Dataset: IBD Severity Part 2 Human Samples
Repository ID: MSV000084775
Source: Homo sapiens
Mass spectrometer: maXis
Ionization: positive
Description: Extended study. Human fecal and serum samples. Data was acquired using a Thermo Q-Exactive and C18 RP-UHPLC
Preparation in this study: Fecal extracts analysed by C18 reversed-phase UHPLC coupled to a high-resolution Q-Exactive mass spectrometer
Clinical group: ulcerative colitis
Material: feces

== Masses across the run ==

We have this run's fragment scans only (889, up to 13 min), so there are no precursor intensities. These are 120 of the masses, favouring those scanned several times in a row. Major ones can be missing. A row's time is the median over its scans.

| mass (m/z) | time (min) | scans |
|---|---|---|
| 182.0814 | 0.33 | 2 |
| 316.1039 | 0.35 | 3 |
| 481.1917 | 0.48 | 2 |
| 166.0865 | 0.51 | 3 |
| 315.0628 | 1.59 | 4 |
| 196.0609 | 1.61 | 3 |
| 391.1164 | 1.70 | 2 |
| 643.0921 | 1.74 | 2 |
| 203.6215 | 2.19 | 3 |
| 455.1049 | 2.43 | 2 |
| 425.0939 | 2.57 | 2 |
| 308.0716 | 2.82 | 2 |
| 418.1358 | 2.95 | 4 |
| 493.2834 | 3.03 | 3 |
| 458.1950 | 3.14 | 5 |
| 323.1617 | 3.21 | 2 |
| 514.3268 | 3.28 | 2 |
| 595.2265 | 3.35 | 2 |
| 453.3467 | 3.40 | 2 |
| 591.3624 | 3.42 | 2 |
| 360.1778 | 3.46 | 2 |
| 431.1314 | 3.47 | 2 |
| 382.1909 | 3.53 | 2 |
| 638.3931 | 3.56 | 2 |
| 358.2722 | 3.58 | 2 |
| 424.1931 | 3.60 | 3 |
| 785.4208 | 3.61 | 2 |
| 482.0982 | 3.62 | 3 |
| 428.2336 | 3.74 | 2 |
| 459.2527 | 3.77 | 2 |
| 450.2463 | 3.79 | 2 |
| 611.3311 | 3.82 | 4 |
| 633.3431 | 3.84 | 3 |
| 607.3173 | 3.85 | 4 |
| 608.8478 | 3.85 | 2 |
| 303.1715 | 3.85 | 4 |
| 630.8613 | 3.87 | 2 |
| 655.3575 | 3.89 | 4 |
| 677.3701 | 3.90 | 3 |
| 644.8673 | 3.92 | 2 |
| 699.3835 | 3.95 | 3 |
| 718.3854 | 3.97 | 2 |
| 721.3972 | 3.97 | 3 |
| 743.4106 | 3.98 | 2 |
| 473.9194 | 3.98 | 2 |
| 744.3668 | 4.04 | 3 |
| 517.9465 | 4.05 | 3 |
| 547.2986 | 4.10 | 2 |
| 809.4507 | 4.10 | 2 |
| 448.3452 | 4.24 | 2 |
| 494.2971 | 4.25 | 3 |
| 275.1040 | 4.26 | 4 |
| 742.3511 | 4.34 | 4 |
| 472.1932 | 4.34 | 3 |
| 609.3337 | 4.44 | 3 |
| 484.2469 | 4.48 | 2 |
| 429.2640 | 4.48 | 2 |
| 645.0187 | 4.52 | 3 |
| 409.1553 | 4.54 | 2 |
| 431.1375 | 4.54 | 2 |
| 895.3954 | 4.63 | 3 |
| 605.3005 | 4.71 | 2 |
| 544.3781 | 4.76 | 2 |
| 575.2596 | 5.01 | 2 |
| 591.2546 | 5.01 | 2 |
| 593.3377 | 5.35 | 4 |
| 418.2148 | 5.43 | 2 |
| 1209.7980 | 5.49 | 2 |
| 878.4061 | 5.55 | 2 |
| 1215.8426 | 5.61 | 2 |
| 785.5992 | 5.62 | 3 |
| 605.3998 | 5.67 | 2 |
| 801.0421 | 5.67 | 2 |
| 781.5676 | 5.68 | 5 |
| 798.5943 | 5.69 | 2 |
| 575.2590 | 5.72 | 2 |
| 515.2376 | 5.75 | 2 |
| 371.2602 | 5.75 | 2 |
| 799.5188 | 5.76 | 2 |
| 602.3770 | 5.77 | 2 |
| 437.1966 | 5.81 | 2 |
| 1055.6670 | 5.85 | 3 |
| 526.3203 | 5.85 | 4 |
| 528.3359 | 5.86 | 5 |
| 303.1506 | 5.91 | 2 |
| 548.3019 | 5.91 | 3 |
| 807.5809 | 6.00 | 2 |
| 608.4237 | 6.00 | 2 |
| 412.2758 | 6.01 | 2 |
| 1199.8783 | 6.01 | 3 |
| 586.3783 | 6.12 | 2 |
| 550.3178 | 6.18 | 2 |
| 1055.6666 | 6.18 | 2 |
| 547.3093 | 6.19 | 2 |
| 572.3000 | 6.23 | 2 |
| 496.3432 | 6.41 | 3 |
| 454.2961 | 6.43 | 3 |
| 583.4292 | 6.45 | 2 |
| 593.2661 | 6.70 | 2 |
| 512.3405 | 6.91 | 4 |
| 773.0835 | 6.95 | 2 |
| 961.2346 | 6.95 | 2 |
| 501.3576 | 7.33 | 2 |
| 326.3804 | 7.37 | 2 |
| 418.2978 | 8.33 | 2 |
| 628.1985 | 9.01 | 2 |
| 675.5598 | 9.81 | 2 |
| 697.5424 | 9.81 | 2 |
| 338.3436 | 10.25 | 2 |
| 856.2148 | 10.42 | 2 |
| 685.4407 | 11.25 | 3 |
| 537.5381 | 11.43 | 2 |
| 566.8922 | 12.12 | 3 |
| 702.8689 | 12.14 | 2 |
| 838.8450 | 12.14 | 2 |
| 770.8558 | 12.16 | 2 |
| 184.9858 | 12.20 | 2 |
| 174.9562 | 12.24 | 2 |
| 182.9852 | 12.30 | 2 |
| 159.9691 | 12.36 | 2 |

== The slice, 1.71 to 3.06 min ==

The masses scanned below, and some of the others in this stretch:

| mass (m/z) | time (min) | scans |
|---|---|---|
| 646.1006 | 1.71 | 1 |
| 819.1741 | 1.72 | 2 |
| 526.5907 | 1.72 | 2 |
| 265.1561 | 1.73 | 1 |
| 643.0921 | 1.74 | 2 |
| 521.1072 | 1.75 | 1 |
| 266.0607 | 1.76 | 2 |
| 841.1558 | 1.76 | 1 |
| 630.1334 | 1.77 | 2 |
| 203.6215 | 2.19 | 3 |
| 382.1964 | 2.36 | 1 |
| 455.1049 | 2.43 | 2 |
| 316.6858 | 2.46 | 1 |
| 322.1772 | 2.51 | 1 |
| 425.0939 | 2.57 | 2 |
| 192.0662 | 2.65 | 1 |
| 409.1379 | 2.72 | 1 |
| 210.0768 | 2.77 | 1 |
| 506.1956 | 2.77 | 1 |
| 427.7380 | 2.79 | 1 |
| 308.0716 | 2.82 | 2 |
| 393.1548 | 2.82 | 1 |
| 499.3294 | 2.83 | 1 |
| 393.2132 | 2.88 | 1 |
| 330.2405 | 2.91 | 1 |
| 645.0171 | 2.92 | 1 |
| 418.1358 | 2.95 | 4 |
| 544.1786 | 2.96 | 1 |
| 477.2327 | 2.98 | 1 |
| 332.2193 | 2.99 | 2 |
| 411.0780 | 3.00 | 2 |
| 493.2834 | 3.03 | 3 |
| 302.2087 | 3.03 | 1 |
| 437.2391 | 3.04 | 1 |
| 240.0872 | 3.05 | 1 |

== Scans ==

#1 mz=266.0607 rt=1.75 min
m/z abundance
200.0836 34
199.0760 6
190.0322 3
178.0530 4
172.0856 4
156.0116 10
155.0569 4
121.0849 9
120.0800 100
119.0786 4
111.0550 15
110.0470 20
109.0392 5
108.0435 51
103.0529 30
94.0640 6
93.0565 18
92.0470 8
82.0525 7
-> Peaks explained: 120.0800 C8H10N+, 108.0435 C6H6NO+. Ion C11H12N3O3S+, likely [M+H]+ of C11H11N3O3S; structure open. Confidence 0.99.
Chance of each structure for C11H11N3O3S [M+H]+:
  5-Hydroxysulfapyridine, Nc1ccc(S(=O)(=O)Nc2ccc(O)cn2)cc1 0.39
  Nc1ccc(S(=O)(=O)Nc2ncccc2O)cc1 (in silico) 0.06
  none of these 0.55

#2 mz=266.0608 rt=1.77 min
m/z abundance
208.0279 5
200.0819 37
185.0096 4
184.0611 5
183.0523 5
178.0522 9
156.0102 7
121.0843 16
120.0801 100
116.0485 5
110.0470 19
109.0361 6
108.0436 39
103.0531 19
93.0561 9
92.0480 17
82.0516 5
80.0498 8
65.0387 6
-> Assigned ions: 200.0819 C11H10N3O+, 120.0801 C8H10N+, 108.0436 C6H6NO+, 103.0531 C8H7+, 92.0480 C6H6N+, 80.0498 C5H6N+. Ion C11H12N3O3S+, likely [M+H]+ of C11H11N3O3S; structure open. Confidence 0.99. Likely class: Benzene and substituted derivatives.
Chance of each structure for C11H11N3O3S [M+H]+:
  5-Hydroxysulfapyridine, Nc1ccc(S(=O)(=O)Nc2ccc(O)cn2)cc1 0.39
  Nc1ccc(S(=O)(=O)Nc2ncccc2O)cc1 (in silico) 0.06
  none of these 0.55

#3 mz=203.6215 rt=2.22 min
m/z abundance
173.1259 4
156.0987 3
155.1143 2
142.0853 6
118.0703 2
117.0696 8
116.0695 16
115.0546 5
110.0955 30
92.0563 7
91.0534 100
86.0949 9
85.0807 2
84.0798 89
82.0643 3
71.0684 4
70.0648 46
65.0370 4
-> Unknown.

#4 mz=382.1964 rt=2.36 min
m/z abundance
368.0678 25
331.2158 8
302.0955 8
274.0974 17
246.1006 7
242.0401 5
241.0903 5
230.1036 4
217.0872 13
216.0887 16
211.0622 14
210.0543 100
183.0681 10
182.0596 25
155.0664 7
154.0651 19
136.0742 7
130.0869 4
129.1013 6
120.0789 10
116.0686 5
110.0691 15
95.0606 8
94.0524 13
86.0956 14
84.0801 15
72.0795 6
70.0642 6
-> Fragments with one fitting formula: 95.0606 C5H7N2+, 86.0956 C5H12N+, 84.0801 C5H10N+, 72.0795 C4H10N+, 70.0642 C4H8N+.

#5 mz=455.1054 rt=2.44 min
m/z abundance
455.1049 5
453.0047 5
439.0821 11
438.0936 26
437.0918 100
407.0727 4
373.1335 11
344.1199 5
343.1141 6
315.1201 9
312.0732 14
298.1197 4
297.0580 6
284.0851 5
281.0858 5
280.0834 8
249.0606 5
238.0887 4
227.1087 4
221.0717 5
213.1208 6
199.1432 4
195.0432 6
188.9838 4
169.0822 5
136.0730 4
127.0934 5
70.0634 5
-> Precursor loses H2O to 437.0918. Tentative composition C23H21Cl2N4O2+. Confidence 0.54.

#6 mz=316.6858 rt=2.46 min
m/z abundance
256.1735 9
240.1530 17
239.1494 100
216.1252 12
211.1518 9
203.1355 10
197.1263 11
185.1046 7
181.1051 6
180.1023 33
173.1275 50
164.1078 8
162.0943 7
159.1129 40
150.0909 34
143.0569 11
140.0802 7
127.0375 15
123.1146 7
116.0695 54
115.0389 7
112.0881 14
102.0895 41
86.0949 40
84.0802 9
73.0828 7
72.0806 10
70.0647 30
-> Fragments with one fitting formula: 116.0695 C5H10NO2+, 86.0949 C5H12N+, 84.0802 C5H10N+, 72.0806 C4H10N+, 70.0647 C4H8N+. Commonly read as 86.0949 (leucine or isoleucine immonium), 70.0647 (proline immonium), though other structures fit.

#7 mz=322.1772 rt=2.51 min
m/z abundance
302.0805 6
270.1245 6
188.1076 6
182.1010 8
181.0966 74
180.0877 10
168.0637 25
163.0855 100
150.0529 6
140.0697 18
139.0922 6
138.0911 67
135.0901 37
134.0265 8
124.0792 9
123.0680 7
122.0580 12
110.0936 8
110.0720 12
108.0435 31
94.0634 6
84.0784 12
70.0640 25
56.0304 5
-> Fragments with one fitting formula: 138.0911 C8H12NO+, 70.0640 C4H8N+. Commonly read as 70.0640 (proline immonium), though other structures fit. Formula candidates: C16H24N3O4+, score 0.40.

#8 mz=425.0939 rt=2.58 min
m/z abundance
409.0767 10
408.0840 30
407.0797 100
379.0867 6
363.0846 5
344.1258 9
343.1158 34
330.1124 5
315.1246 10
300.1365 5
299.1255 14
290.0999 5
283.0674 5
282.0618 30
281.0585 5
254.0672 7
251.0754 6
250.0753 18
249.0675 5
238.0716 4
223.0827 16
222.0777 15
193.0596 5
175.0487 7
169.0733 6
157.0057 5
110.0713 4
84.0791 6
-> Assigned product ions: 407.0797 C20H15N4O4S+, 343.1158 C20H15N4O2+. Ion C20H17N4O5S+, likely [M+H]+ of C20H16N4O5S; structure open. Confidence 0.92.

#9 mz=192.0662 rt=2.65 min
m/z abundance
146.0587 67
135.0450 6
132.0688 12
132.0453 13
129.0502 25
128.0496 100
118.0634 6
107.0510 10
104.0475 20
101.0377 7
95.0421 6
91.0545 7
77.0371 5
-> Precursor loses CH2O2 to 146.0587. Assigned product ions: 146.0587 C9H8NO+, 128.0496 C9H6N+, 91.0545 C7H7+. Likely (2-oxo-2,3-dihydro-1H-indol-3-yl)acetic acid, O=C(O)CC1C(O)=Nc2ccccc21 (C10H9NO3, [M+H]+). Confidence 0.85.
Chance of each structure for C10H9NO3 [M+H]+:
  (2-oxo-2,3-dihydro-1H-indol-3-yl)acetic acid, O=C(O)CC1C(O)=Nc2ccccc21 0.85
  none of these 0.15

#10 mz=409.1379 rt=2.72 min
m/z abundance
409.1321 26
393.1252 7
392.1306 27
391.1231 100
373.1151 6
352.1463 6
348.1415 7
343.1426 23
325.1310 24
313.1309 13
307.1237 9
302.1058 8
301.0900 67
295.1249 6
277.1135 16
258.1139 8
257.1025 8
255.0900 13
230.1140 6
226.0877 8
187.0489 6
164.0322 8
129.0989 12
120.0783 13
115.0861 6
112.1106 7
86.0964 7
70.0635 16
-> Precursor loses H2O to 391.1231. Fragments with one fitting formula: 115.0861 C5H11N2O+, 112.1106 C7H14N+, 86.0964 C5H12N+. Formula candidates: C20H20F3N2O4+, score 0.24.

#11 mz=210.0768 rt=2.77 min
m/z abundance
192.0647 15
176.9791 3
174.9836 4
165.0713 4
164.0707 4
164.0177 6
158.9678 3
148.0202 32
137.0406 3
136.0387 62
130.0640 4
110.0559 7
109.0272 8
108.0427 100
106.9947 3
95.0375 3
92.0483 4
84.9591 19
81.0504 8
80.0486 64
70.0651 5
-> Precursor loses H2O to 192.0647. Fragments: 136.0387 C7H6NO2+, 108.0427 C6H6NO+, 80.0486 C5H6N+. [M+H]+ of C10H11NO4; best candidate, uncertain: 2-hydroxy-5-(propanoylamino)benzoic acid, CCC(=O)Nc1ccc(O)c(C(=O)O)c1. Confidence 0.60. Likely class: Benzene and substituted derivatives.
Chance of each structure for C10H11NO4 [M+H]+:
  2-hydroxy-5-(propanoylamino)benzoic acid, CCC(=O)Nc1ccc(O)c(C(=O)O)c1 0.60
  none of these 0.40

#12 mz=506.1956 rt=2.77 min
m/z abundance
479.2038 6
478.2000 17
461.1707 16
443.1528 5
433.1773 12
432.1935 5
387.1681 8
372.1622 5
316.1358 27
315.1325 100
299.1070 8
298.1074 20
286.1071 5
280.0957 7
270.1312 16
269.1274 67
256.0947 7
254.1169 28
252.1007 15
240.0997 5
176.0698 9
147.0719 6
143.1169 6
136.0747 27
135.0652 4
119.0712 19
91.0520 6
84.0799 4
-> Peaks explained: 315.1325 C17H19N2O4+, 269.1274 C16H17N2O2+, 254.1169 C16H16NO2+, 136.0747 C8H10NO+. Ion C27H28N3O7+, likely [M+H]+ of C27H27N3O7; structure open. Confidence 0.98. Likely class: Carboxylic acids and derivatives.
Chance of each structure for C27H27N3O7 [M+H]+:
  NC1Cc2ccc(O)c(c2)Oc2ccc(cc2)CC(C(=O)O)NC(=O)C(Cc2ccc(O)cc2)NC1=O (in silico) 0.14
  NC1Cc2ccc(cc2)Oc2cc(ccc2O)CC(C(=O)O)N=C(O)C(Cc2ccc(O)cc2)N=C1O (in silico) 0.03
  none of these 0.83

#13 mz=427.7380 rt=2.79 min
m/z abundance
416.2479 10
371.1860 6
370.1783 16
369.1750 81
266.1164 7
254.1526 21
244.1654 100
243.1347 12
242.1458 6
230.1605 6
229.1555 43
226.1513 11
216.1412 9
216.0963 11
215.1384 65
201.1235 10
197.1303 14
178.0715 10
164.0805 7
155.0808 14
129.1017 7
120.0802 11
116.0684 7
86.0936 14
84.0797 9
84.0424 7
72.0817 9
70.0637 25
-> Fragments with one fitting formula: 120.0802 C8H10N+, 84.0797 C5H10N+, 70.0637 C4H8N+. Commonly read as 70.0637 (proline immonium), though other structures fit.

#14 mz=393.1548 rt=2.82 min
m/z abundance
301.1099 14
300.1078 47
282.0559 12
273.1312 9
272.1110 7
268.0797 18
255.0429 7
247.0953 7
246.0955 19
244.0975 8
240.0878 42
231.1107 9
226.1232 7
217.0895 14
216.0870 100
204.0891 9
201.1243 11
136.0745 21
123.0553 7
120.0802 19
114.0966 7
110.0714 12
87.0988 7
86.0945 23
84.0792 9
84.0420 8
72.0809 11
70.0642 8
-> Fragment formulas: 300.1078 C14H14N5O3+, 216.0870 C10H10N5O+, 136.0745 C8H10NO+, 120.0802 C8H10N+. [M+H]+ of C16H20N6O6; best candidate, uncertain: COC(=O)NC(C(=O)OC)C(O)Cc1c(C)nc2n(C)c3nc[nH]c3c(=O)n12. Confidence 0.51.
Chance of each structure for C16H20N6O6 [M+H]+:
  COC(=O)NC(C(=O)OC)C(O)Cc1c(C)nc2n(C)c3nc[nH]c3c(=O)n12 0.51
  none of these 0.49

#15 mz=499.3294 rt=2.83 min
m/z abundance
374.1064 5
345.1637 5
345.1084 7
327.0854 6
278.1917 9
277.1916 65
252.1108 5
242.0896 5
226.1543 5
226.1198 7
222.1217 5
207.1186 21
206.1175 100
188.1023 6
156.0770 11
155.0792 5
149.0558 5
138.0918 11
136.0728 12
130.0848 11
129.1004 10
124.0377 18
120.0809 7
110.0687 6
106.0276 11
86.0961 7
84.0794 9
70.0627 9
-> Fragments: 277.1916 C21H25+, 206.1175 C12H16NO2+. Tentative composition C28H43N4O4+. Confidence 0.59.
Chance of each structure:
  O=C(CCc1ccccc1O)NCCCNCCCCNCCCNC(=O)CCc1ccccc1O as [M+H]+ 0.23
  CCC1CN2CCc3cc(OC)c(OC)cc3C2CN1CC1NCCc2cc(OC)c(OC)cc21 as [M+NH4]+ 0.03
  none of these 0.74

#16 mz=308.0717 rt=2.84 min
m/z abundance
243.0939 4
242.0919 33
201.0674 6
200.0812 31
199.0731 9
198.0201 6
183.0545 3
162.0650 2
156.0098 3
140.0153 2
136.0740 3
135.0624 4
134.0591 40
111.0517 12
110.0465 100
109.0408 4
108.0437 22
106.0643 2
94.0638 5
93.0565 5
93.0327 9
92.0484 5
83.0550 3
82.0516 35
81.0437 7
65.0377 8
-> Assigned ions: 242.0919 C13H12N3O2+, 200.0812 C11H10N3O+, 134.0591 C8H8NO+. [M+H]+ of C13H13N3O4S; best candidate, uncertain: N-[4-[(3-hydroxy-2-pyridinyl)sulfamoyl]phenyl]acetamide, CC(=O)Nc1ccc(S(=O)(=O)Nc2ncccc2O)cc1. Confidence 0.62. Likely class: Benzene and substituted derivatives.
Chance of each structure for C13H13N3O4S [M+H]+:
  N-[4-[(3-hydroxy-2-pyridinyl)sulfamoyl]phenyl]acetamide, CC(=O)Nc1ccc(S(=O)(=O)Nc2ncccc2O)cc1 0.62
  N-[4-[(5-hydroxy-2-pyridinyl)sulfamoyl]phenyl]acetamide, CC(=O)Nc1ccc(S(=O)(=O)Nc2ccc(O)cn2)cc1 0.08
  none of these 0.30

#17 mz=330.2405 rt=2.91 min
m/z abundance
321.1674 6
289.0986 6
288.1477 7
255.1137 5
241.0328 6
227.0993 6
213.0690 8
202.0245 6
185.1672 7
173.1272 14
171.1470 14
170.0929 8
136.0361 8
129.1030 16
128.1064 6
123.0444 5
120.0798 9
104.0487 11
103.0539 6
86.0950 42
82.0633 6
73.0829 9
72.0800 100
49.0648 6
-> Fragments: 173.1272 C8H17N2O2+, 171.1470 C9H19N2O+, 120.0798 C8H10N+, 104.0487 C7H6N+, 86.0950 C5H12N+, 72.0800 C4H10N+. Ion C16H32N3O4+, likely [M+H]+ of C16H31N3O4; structure open. Confidence 0.76.
Chance of each structure for C16H31N3O4 [M+H]+:
  Val-Val-Ile, CCC(C)C(NC(=O)C(NC(=O)C(N)C(C)C)C(C)C)C(=O)O 0.28
  Leu-Val-Val, CC(C)CC(N)C(=O)NC(C(=O)NC(C(=O)O)C(C)C)C(C)C 0.10
  Val-Ile-Val, CCC(C)C(NC(=O)C(N)C(C)C)C(=O)NC(C(=O)O)C(C)C 0.09
  Ile-Val-Val, CCC(C)C(N)C(=O)NC(C(=O)NC(C(=O)O)C(C)C)C(C)C 0.06
  Val-Leu-Val, CC(C)CC(NC(=O)C(N)C(C)C)C(=O)NC(C(=O)O)C(C)C 0.05
  none of these 0.42

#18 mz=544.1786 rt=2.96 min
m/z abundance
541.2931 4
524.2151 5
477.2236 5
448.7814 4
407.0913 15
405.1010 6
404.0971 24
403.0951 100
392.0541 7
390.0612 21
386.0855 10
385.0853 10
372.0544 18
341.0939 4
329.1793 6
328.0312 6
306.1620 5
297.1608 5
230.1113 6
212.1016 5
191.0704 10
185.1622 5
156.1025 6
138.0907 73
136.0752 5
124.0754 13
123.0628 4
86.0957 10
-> Fragments with one fitting formula: 136.0752 C8H10NO+, 124.0754 C7H10NO+, 86.0957 C5H12N+.

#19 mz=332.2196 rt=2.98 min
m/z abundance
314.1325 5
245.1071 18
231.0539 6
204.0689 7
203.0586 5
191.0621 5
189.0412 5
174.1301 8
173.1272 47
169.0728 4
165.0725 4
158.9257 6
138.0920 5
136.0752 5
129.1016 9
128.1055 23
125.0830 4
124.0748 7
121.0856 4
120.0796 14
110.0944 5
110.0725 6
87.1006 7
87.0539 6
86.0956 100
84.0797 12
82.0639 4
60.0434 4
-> Assigned product ions: 173.1272 C8H17N2O2+, 86.0956 C5H12N+. Tentative composition C15H30N3O5+. Confidence 0.52.
Chance of each structure for C15H29N3O5 [M+H]+:
  Ser-Leu-Leu, CC(C)CC(NC(=O)C(CC(C)C)NC(=O)C(N)CO)C(=O)O 0.10
  Leu-Ser-Leu, CC(C)CC(N)C(=O)NC(CO)C(=O)NC(CC(C)C)C(=O)O 0.06
  Ser-Leu-Ile, CCC(C)C(NC(=O)C(CC(C)C)NC(=O)C(N)CO)C(=O)O 0.05
  Ser-Ile-Ile, CCC(C)C(NC(=O)C(NC(=O)C(N)CO)C(C)CC)C(=O)O 0.04
  Leu-Ser-Ile, CCC(C)C(NC(=O)C(CO)NC(=O)C(N)CC(C)C)C(=O)O 0.04
  none of these 0.71

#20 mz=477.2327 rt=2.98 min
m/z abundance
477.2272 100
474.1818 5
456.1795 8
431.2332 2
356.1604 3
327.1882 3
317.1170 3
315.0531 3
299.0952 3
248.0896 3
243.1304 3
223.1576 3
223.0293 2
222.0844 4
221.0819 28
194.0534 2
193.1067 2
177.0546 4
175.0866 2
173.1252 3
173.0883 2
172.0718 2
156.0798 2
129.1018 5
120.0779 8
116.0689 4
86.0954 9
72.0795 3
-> Fragments with one fitting formula: 156.0798 C11H10N+, 116.0689 C5H10NO2+, 86.0954 C5H12N+, 72.0795 C4H10N+. Commonly read as 86.0954 (leucine or isoleucine immonium), though other structures fit.

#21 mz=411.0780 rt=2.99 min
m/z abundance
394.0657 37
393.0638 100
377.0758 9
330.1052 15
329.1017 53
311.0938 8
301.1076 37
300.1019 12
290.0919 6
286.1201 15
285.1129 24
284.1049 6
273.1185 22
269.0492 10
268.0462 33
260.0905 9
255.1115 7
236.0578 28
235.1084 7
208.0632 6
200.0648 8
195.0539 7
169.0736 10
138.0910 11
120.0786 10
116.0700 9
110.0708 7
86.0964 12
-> Precursor loses H2O to 393.0638. Fragment formulas: 393.0638 C19H13N4O4S+, 329.1017 C19H13N4O2+, 301.1076 C18H13N4O+. Tentative composition C19H15N4O5S+. Confidence 0.54.

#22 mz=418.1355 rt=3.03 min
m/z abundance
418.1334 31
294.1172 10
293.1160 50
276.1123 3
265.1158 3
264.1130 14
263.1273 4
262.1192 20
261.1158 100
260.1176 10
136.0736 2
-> Not annotated.

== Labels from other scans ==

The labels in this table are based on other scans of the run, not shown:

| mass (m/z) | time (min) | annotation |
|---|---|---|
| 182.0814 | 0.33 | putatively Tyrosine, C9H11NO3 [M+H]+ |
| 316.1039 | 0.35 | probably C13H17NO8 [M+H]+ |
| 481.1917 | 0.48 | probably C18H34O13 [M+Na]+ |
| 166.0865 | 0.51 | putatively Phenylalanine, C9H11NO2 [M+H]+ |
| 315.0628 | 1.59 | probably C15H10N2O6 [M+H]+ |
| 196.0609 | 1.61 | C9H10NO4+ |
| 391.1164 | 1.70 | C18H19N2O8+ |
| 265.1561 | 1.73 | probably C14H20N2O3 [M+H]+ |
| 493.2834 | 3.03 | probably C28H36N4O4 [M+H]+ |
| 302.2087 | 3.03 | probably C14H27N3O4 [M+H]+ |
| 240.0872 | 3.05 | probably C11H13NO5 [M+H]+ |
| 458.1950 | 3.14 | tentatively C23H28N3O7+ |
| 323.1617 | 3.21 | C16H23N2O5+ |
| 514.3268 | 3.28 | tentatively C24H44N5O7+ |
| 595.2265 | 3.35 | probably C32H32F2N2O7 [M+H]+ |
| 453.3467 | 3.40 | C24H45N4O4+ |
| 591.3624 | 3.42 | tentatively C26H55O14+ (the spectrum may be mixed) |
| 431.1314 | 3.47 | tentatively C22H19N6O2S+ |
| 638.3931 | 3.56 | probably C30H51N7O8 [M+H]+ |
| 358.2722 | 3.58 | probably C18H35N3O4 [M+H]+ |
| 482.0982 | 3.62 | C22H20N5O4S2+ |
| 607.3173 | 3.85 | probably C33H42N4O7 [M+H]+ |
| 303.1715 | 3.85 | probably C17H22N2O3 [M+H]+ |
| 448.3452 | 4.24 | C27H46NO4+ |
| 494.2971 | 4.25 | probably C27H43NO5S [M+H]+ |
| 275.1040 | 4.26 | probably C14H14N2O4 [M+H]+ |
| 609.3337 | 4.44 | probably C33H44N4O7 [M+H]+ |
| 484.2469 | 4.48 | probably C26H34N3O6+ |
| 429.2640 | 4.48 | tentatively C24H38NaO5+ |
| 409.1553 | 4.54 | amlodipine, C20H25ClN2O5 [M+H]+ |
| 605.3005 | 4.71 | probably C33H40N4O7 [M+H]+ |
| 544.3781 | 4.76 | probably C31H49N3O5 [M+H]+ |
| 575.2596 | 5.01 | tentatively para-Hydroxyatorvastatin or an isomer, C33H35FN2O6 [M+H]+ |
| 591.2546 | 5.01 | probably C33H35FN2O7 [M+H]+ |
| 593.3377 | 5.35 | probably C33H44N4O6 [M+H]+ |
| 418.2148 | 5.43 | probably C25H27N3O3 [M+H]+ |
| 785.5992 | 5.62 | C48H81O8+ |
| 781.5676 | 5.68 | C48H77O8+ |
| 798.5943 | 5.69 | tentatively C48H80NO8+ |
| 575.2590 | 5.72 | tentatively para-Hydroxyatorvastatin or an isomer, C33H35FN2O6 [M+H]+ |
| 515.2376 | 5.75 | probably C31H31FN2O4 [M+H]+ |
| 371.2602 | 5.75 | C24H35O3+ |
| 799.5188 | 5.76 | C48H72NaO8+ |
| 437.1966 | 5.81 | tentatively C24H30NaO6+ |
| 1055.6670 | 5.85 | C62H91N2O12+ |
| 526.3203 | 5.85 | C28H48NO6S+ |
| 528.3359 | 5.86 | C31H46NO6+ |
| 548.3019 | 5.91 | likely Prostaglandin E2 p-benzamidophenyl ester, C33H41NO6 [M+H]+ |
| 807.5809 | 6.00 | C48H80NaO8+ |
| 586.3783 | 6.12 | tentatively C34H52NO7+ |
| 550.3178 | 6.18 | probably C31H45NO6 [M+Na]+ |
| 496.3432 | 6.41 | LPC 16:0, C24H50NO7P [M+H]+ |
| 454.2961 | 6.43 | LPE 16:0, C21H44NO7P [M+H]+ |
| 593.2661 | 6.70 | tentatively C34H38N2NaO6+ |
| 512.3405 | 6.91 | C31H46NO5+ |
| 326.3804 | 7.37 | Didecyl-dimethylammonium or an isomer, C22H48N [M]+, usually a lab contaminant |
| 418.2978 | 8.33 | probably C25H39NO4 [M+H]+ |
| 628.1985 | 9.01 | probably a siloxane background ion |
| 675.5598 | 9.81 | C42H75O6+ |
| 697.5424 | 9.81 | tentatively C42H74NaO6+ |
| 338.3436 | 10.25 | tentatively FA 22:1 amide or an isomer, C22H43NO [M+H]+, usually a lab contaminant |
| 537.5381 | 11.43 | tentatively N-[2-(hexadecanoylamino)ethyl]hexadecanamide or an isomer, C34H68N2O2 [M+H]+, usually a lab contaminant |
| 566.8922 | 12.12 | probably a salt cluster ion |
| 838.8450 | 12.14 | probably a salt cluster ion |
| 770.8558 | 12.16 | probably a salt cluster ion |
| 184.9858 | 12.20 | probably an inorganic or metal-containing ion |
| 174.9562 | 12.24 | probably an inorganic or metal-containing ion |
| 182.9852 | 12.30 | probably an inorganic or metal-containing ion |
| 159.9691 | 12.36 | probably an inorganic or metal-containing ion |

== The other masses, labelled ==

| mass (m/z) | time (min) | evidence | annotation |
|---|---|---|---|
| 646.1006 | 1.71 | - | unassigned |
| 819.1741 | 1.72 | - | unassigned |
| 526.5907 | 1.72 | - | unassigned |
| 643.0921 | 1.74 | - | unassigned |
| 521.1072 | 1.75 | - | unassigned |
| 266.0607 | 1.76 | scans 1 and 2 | probably C11H11N3O3S [M+H]+ |
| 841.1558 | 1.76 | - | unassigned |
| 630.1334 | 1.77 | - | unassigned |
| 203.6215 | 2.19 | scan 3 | unassigned |
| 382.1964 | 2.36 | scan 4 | unassigned |
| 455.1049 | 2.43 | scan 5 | tentatively C23H21Cl2N4O2+ |
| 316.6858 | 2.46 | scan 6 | unassigned |
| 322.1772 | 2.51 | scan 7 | unassigned |
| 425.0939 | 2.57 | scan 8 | probably C20H16N4O5S [M+H]+ |
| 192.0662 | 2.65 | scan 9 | likely (2-oxo-2,3-dihydro-1H-indol-3-yl)acetic acid, C10H9NO3 [M+H]+ |
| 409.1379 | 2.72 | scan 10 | unassigned |
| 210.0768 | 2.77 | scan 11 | tentatively 2-hydroxy-5-(propanoylamino)benzoic acid, C10H11NO4 [M+H]+ |
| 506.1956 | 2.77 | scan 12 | probably C27H27N3O7 [M+H]+ |
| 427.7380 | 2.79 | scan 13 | unassigned |
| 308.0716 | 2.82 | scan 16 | tentatively N-[4-[(3-hydroxy-2-pyridinyl)sulfamoyl]phenyl]acetamide, C13H13N3O4S [M+H]+ |
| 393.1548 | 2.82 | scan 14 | tentatively COC(=O)NC(C(=O)OC)C(O)Cc1c(C)nc2n(C)c3nc[nH]c3c(=O)n12, C16H20N6O6 [M+H]+ |
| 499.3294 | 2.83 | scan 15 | tentatively C28H43N4O4+ |
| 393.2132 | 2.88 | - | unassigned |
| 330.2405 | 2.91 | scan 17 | probably C16H31N3O4 [M+H]+ |
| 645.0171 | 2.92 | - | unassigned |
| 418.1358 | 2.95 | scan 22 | unassigned |
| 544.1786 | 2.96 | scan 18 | unassigned |
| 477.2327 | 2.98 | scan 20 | unassigned |
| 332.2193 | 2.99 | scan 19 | tentatively C15H30N3O5+ |
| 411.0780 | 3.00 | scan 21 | tentatively C19H15N4O5S+ |
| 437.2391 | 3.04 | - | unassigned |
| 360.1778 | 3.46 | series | likely an ethoxylated polymer, one of a series with steps of C2H4O |
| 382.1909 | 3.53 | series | likely an ethoxylated polymer, one of a series with steps of C2H4O |
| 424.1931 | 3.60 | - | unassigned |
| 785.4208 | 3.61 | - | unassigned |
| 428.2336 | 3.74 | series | likely an ethoxylated polymer, one of a series with steps of C2H4O |
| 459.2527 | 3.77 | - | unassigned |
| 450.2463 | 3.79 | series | likely an ethoxylated polymer, one of a series with steps of C2H4O |
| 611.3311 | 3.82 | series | likely an ethoxylated polymer, one of a series with steps of C2H4O |
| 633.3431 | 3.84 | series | likely an ethoxylated polymer, one of a series with steps of C2H4O |
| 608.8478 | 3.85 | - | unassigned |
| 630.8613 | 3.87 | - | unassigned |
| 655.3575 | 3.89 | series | likely an ethoxylated polymer, one of a series with steps of C2H4O |
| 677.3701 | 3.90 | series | likely an ethoxylated polymer, one of a series with steps of C2H4O |
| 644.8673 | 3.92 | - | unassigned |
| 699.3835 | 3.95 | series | likely an ethoxylated polymer, one of a series with steps of C2H4O |
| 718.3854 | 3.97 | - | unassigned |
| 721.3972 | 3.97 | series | likely an ethoxylated polymer, one of a series with steps of C2H4O |
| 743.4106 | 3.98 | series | likely an ethoxylated polymer, one of a series with steps of C2H4O |
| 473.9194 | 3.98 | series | likely an ethoxylated polymer, one of a series with steps of C2H4O |
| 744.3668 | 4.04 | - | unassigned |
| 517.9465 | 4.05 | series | likely an ethoxylated polymer, one of a series with steps of C2H4O |
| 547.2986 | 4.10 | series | likely an ethoxylated polymer, one of a series with steps of C2H4O |
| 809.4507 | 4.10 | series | likely an ethoxylated polymer, one of a series with steps of C2H4O |
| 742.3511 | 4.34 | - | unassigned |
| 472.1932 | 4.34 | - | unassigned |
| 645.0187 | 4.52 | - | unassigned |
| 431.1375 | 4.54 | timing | probably [M+Na]+ of the molecule that gives 409.1553 (amlodipine) |
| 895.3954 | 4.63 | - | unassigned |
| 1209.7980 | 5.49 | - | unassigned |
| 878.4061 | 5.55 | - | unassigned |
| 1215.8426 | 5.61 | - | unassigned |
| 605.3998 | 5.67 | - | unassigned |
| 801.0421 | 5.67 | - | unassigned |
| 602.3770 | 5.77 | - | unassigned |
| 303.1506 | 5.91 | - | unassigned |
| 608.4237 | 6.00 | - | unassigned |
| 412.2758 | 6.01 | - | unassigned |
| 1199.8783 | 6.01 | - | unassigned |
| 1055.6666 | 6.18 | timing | probably [2M+H]+ of the molecule that gives 550.3178 (C31H45NO6) |
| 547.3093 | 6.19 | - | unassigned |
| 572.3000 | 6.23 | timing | probably [M+2Na-H]+ of the molecule that gives 550.3178 (C31H45NO6) |
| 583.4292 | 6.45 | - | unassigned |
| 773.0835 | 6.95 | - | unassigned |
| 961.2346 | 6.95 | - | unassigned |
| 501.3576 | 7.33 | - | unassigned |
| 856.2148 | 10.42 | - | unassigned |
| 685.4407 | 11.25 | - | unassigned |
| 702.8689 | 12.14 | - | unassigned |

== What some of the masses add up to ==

- At 4.54 min, 2 masses probably come from one molecule, amlodipine (C20H25ClN2O5): 409.1553 [M+H]+ and 431.1375 [M+Na]+.
- At 6.18 min, 3 masses probably come from one molecule, C31H45NO6: 550.3178 [M+Na]+, 572.3000 [M+2Na-H]+ and 1055.6666 [2M+H]+.